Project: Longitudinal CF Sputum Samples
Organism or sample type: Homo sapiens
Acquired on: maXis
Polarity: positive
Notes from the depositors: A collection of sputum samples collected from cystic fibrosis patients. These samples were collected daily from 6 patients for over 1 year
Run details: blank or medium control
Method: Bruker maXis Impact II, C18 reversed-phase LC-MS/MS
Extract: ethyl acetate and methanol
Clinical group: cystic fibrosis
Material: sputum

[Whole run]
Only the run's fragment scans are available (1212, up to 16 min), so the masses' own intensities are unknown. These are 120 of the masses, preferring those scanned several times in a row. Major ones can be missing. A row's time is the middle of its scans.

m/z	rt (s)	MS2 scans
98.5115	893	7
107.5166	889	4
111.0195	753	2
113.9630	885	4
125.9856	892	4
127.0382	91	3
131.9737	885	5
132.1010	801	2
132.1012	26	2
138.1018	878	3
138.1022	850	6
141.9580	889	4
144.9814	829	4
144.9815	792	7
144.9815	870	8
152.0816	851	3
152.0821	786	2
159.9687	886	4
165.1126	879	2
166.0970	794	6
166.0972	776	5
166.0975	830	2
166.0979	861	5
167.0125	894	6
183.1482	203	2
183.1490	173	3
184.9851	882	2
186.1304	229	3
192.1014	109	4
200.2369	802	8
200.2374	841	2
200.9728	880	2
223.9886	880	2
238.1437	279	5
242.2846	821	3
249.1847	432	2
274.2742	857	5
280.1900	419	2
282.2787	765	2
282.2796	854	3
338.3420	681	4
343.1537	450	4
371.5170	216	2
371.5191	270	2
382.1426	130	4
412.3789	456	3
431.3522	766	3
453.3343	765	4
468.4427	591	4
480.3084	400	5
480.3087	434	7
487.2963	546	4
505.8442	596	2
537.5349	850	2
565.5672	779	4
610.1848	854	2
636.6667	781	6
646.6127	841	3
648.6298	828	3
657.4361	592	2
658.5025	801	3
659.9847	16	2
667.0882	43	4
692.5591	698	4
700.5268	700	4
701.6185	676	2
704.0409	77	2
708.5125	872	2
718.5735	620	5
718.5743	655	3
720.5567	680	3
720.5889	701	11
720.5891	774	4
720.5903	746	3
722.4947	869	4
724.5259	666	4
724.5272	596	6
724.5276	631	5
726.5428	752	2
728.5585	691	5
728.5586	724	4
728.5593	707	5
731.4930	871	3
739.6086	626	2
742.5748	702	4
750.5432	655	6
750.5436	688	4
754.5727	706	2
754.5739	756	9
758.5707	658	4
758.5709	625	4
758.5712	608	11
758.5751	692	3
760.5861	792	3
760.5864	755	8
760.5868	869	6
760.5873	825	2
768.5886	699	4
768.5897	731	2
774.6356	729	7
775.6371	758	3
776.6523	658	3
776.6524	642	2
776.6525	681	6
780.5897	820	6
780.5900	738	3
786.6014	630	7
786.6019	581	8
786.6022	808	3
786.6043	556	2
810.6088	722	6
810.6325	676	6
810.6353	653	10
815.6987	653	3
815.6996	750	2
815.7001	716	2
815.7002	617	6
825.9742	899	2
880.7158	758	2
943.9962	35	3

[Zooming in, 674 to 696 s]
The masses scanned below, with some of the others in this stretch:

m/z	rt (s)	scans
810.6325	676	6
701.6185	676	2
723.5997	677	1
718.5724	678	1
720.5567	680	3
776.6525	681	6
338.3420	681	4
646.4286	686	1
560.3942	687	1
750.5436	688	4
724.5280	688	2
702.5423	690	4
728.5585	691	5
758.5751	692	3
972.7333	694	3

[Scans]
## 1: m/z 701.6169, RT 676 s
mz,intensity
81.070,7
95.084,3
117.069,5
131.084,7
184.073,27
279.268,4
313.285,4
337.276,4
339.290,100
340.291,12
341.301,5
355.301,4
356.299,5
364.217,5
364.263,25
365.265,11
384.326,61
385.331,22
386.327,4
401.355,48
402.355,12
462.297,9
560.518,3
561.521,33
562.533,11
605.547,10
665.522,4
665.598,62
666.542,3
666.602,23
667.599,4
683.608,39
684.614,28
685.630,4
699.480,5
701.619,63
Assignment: C44H81N2O4+; most likely C44H80N2O4 as [M+H]+. No structure assigned. This scan alone may not settle the call. (p = 0.75).
Ranked candidates for C44H80N2O4 [M+H]+: CCCCCCC(O)CCCCCCCCCCC(=O)NCc1cccc(CNC(=O)CCCCCCCCCCC(O)CCCCCC)c1 (21%); 1-N,3-N-bis(12-hydroxyoctadecyl)benzene-1,3-dicarboxamide, CCCCCCC(O)CCCCCCCCCCCNC(=O)c1cccc(C(=O)NCCCCCCCCCCCC(O)CCCCCC)c1 (5%); CCCCCCCCCCCCCCCC(O)CC(=O)NCc1cccc(CNC(=O)CC(O)CCCCCCCCCCCCCCC)c1 (4%); CCCCCCCCCCCCCCCC(O)CC(=O)NCc1ccccc1CNC(=O)CC(O)CCCCCCCCCCCCCCC (3%); something else (67%)
Fragment ions: 81.070 C6H9+; 117.069 C9H9+; 131.084 C10H11+; 313.285 C18H37N2O2+; 339.290 C21H39O3+; 364.263 C25H34NO+; 384.326 C26H42NO+; 401.355 C26H45N2O+; 402.355 C23H48NO4+; 561.521 C37H69O3+; 605.547 C39H73O4+ (loss of C5H8N2); 665.598 C44H77N2O2+ (loss of 2 H2O); 683.608 C44H79N2O3+ (loss of H2O); 701.619 precursor

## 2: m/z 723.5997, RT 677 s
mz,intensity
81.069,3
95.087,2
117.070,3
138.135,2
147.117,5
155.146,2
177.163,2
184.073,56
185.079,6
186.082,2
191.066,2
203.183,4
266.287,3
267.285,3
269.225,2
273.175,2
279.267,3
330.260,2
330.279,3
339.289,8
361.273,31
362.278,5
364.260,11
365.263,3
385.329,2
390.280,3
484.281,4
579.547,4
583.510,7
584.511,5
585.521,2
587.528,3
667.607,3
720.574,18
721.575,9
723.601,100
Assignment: Elutes with scan 1, and the two masses fit one molecule, C44H80N2O4, as [M+H]+ there and [M+Na]+ here. Without that clue: Unknown.

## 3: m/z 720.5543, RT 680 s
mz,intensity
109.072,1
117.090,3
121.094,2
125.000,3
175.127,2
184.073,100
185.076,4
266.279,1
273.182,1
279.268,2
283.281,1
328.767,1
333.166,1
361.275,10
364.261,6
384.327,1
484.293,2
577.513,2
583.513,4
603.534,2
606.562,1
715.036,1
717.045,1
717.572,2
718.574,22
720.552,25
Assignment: PC 31:0, C39H78NO8P, [M+H]+; phosphatidylcholine by its class-specific fragments. Only the total of carbons and double bonds is known.
Fragment ions: 184.073 C5H15NO4P+; 361.275 C23H37O3+; 720.552 precursor

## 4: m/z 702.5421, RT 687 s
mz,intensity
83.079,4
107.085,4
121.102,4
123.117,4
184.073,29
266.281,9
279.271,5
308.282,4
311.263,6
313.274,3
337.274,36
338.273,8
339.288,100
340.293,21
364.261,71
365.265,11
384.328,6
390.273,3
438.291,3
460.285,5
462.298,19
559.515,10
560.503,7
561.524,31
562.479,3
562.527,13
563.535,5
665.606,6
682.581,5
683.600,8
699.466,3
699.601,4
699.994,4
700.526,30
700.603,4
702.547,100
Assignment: Composition C39H77NO7P+; not identified further. (p = 0.99). Likely class: Glycerophospholipids.
Fragment ions: 107.085 C8H11+; 123.117 C9H15+; 184.073 C5H15NO4P+; 266.281 C18H36N+; 337.274 C21H37O3+; 339.288 C21H39O3+; 384.328 C26H42NO+; 460.285 C23H43NO6P+; 462.298 C23H45NO6P+; 560.503 C36H66NO3+; 561.524 C37H69O3+; 702.547 precursor

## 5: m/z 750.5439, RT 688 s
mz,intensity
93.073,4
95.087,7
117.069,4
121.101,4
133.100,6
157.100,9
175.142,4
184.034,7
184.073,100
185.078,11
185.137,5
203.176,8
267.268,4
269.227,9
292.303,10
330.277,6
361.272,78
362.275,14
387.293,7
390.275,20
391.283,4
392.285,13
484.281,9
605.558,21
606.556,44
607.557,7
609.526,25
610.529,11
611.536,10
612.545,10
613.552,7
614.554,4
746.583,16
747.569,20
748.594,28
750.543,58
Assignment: Composition C41H78NNaO7P+; not identified further. (p = 0.95). Likely class: Glycerophospholipids. Another ion of the same compound would help confirm this.
Fragment ions: 95.087 C7H11+; 117.069 C9H9+; 133.100 C10H13+; 157.100 C12H13+; 267.268 C18H35O+; 269.227 C20H29+; 611.536 C39H72NaO3+; 613.552 C39H74NaO3+; 614.554 C40H72NO3+; 750.543 precursor

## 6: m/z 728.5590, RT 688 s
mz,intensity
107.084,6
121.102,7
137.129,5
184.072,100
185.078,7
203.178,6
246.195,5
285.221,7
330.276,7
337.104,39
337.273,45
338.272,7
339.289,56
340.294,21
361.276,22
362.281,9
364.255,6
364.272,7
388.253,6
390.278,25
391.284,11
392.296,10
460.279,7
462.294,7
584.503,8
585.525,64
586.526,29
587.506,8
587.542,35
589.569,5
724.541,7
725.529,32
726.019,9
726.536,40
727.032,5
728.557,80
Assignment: Composition C41H79NO7P+; not identified further. (p = 0.99).
Fragment ions: 107.084 C8H11+; 184.072 C5H15NO4P+; 203.178 C15H23+; 285.221 C20H29O+; 330.276 C22H36NO+; 337.273 C21H37O3+; 339.289 C21H39O3+; 460.279 C23H43NO6P+; 462.294 C23H45NO6P+; 584.503 C38H66NO3+; 585.525 C39H69O3+; 587.506 C38H67O4+; 587.542 C39H71O3+; 728.557 precursor

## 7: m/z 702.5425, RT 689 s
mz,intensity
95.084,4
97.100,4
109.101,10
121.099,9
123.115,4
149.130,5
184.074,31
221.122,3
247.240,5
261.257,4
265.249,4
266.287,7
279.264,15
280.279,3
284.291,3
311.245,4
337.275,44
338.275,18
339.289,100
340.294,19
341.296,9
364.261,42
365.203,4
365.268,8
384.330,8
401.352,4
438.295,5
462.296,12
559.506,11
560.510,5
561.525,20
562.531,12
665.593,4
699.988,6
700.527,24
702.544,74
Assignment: Composition C39H77NO7P+; not identified further. (p = 0.99). Likely class: Glycerophospholipids.
Fragment ions: 109.101 C8H13+; 247.240 C18H31+; 261.257 C19H33+; 339.289 C21H39O3+; 365.268 C22H37O4+; 438.295 C21H45NO6P+; 462.296 C23H45NO6P+; 559.506 C37H67O3+; 561.525 C37H69O3+; 562.531 C33H73NO3P+; 702.544 precursor

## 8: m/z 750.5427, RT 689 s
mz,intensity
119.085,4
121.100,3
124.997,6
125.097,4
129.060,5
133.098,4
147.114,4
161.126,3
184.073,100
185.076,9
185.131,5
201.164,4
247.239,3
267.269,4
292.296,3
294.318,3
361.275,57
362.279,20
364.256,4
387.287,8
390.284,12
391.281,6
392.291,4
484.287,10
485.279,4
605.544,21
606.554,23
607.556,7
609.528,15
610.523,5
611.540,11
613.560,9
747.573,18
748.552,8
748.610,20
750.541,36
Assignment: Composition C43H77NO7P+; not identified further. (p = 0.98). Likely class: Glycerophospholipids.
Fragment ions: 119.085 C9H11+; 125.097 C8H13O+; 184.073 C5H15NO4P+; 185.131 C14H17+; 201.164 C15H21+; 267.269 C18H35O+; 361.275 C23H37O3+; 387.287 C25H39O3+; 391.281 C24H39O4+; 606.554 C42H72NO+; 609.528 C41H69O3+; 611.540 C41H71O3+; 750.541 precursor

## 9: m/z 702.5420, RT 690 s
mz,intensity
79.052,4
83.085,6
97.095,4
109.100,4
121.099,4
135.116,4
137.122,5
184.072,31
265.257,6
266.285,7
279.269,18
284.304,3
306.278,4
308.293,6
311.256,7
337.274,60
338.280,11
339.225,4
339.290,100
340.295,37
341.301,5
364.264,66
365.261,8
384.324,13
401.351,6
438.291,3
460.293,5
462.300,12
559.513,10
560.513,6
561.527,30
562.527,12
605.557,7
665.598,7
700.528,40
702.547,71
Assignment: Composition C39H77NO7P+; not identified further. (p = 0.98). Likely class: Glycerophospholipids.
Fragment ions: 83.085 C6H11+; 121.099 C9H13+; 184.072 C5H15NO4P+; 266.285 C18H36N+; 279.269 C19H35O+; 308.293 C20H38NO+; 311.256 C19H35O3+; 337.274 C21H37O3+; 339.290 C21H39O3+; 364.264 C25H34NO+; 384.324 C26H42NO+; 462.300 C23H45NO6P+; 560.513 C33H71NO3P+; 561.527 C37H69O3+; 702.547 precursor

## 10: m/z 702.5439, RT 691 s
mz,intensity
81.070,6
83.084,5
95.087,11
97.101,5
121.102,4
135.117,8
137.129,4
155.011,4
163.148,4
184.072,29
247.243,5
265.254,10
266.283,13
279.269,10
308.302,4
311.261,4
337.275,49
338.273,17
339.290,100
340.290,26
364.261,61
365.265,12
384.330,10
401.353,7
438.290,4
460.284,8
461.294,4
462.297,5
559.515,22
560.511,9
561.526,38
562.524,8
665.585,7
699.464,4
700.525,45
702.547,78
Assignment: Composition C39H77NO7P+; not identified further. (p = 0.97).
Fragment ions: 81.070 C6H9+; 83.084 C6H11+; 97.101 C7H13+; 121.102 C9H13+; 135.117 C10H15+; 184.072 C5H15NO4P+; 247.243 C18H31+; 265.254 C18H33O+; 266.283 C18H36N+; 279.269 C19H35O+; 339.290 C21H39O3+; 460.284 C23H43NO6P+; 462.297 C23H45NO6P+; 560.511 C33H71NO3P+; 561.526 C37H69O3+; 702.547 precursor

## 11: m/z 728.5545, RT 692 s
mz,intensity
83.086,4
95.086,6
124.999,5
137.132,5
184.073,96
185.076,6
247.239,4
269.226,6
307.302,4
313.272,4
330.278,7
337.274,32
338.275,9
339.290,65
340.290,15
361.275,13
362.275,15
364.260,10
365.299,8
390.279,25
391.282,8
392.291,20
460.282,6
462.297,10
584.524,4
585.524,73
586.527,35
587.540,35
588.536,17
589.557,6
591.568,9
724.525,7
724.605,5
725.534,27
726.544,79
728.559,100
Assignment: Composition C41H79NO7P+; not identified further. (p = 0.99).
Fragment ions: 83.086 C6H11+; 95.086 C7H11+; 124.999 C2H6O4P+; 137.132 C10H17+; 184.073 C5H15NO4P+; 269.226 C20H29+; 313.272 C19H37O3+; 330.278 C22H36NO+; 337.274 C21H37O3+; 339.290 C21H39O3+; 361.275 C23H37O3+; 460.282 C23H43NO6P+; 462.297 C23H45NO6P+; 585.524 C39H69O3+; 587.540 C39H71O3+; 588.536 C38H70NO3+; 589.557 C39H73O3+; 591.568 C39H75O3+; 728.559 precursor

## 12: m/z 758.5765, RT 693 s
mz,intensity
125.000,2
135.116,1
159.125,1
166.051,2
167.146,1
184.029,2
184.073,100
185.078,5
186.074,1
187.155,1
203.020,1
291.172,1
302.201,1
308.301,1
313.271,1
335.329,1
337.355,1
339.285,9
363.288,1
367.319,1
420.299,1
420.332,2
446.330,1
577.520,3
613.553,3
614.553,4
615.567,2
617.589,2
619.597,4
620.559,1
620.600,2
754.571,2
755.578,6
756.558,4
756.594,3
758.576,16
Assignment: Lipid PC 34:2 (C42H80NO8P, [M+H]+); chains and positions are not fixed. (p = 0.91).
Fragment ions: 184.073 C5H15NO4P+; 758.576 precursor

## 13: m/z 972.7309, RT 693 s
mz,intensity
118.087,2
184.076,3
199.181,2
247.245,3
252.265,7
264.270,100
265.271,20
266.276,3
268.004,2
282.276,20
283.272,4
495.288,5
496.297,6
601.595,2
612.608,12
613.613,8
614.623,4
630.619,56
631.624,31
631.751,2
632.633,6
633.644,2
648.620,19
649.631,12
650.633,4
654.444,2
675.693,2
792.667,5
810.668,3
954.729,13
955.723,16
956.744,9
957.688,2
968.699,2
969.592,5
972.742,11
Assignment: C54H102NO13+; most likely C54H101NO13 as [M+H]+. No structure assigned. (p = 0.94). Likely class: Sphingolipids.
Fragment ions: 264.270 C18H34N+; 282.276 C18H36NO+; 495.288 C34H39O3+; 612.608 C42H78NO+; 613.613 C39H81O4+; 630.619 C42H80NO2+; 632.633 C42H82NO2+; 792.667 C48H90NO7+; 954.729 C54H100NO12+ (loss of H2O); 972.742 precursor

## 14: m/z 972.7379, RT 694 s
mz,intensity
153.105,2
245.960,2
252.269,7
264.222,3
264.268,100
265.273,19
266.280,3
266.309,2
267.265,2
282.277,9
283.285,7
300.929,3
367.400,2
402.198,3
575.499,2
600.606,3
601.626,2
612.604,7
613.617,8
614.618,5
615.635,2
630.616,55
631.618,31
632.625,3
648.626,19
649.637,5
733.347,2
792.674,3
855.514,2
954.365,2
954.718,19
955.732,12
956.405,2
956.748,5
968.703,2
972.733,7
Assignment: C54H102NO13+; most likely C54H101NO13 as [M+H]+. No structure assigned. (p = 0.96). Likely class: Sphingolipids.
Fragment ions: 252.269 C17H34N+; 264.268 C18H34N+; 282.277 C18H36NO+; 612.604 C42H78NO+; 613.617 C39H81O4+; 614.618 C42H80NO+; 630.616 C42H80NO2+; 648.626 C42H82NO3+; 954.718 C54H100NO12+ (loss of H2O); 972.733 precursor

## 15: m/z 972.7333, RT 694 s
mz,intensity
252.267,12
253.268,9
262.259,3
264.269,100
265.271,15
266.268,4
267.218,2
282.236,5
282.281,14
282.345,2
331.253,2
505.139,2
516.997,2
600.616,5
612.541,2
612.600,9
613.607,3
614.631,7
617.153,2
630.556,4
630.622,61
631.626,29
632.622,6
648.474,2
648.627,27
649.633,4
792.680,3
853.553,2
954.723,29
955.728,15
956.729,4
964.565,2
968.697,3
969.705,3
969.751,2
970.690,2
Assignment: C54H102NO13+; most likely C54H101NO13 as [M+H]+. No structure assigned. (p = 0.94). Likely class: Sphingolipids.
Fragment ions: 252.267 C17H34N+; 264.269 C18H34N+; 282.281 C18H36NO+; 630.622 C42H80NO2+; 648.627 C42H82NO3+; 954.723 C54H100NO12+ (loss of H2O)

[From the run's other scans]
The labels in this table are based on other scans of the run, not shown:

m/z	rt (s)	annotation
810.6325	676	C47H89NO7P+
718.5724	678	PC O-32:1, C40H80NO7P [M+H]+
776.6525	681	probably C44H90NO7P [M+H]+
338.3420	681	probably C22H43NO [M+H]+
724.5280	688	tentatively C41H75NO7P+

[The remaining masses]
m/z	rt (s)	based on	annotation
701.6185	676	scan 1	probably C44H80N2O4 [M+H]+
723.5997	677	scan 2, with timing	probably [M+Na]+ of the molecule that gives 701.6185 (C44H80N2O4)
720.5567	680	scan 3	PC 31:0, C39H78NO8P [M+H]+
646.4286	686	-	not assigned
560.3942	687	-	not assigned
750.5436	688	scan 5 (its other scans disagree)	probably C41H78NNaO7P+
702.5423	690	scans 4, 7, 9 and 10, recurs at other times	C39H77NO7P+ (perhaps background, or a peak's tail)
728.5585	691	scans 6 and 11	C41H79NO7P+
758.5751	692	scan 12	PC 34:2, C42H80NO8P [M+H]+
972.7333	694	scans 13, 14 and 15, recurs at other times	probably C54H101NO13 [M+H]+ (perhaps background, or a peak's tail)

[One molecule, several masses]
- At 676 s, 2 masses probably come from one molecule, C44H80N2O4: 701.6185 [M+H]+ and 723.5997 [M+Na]+.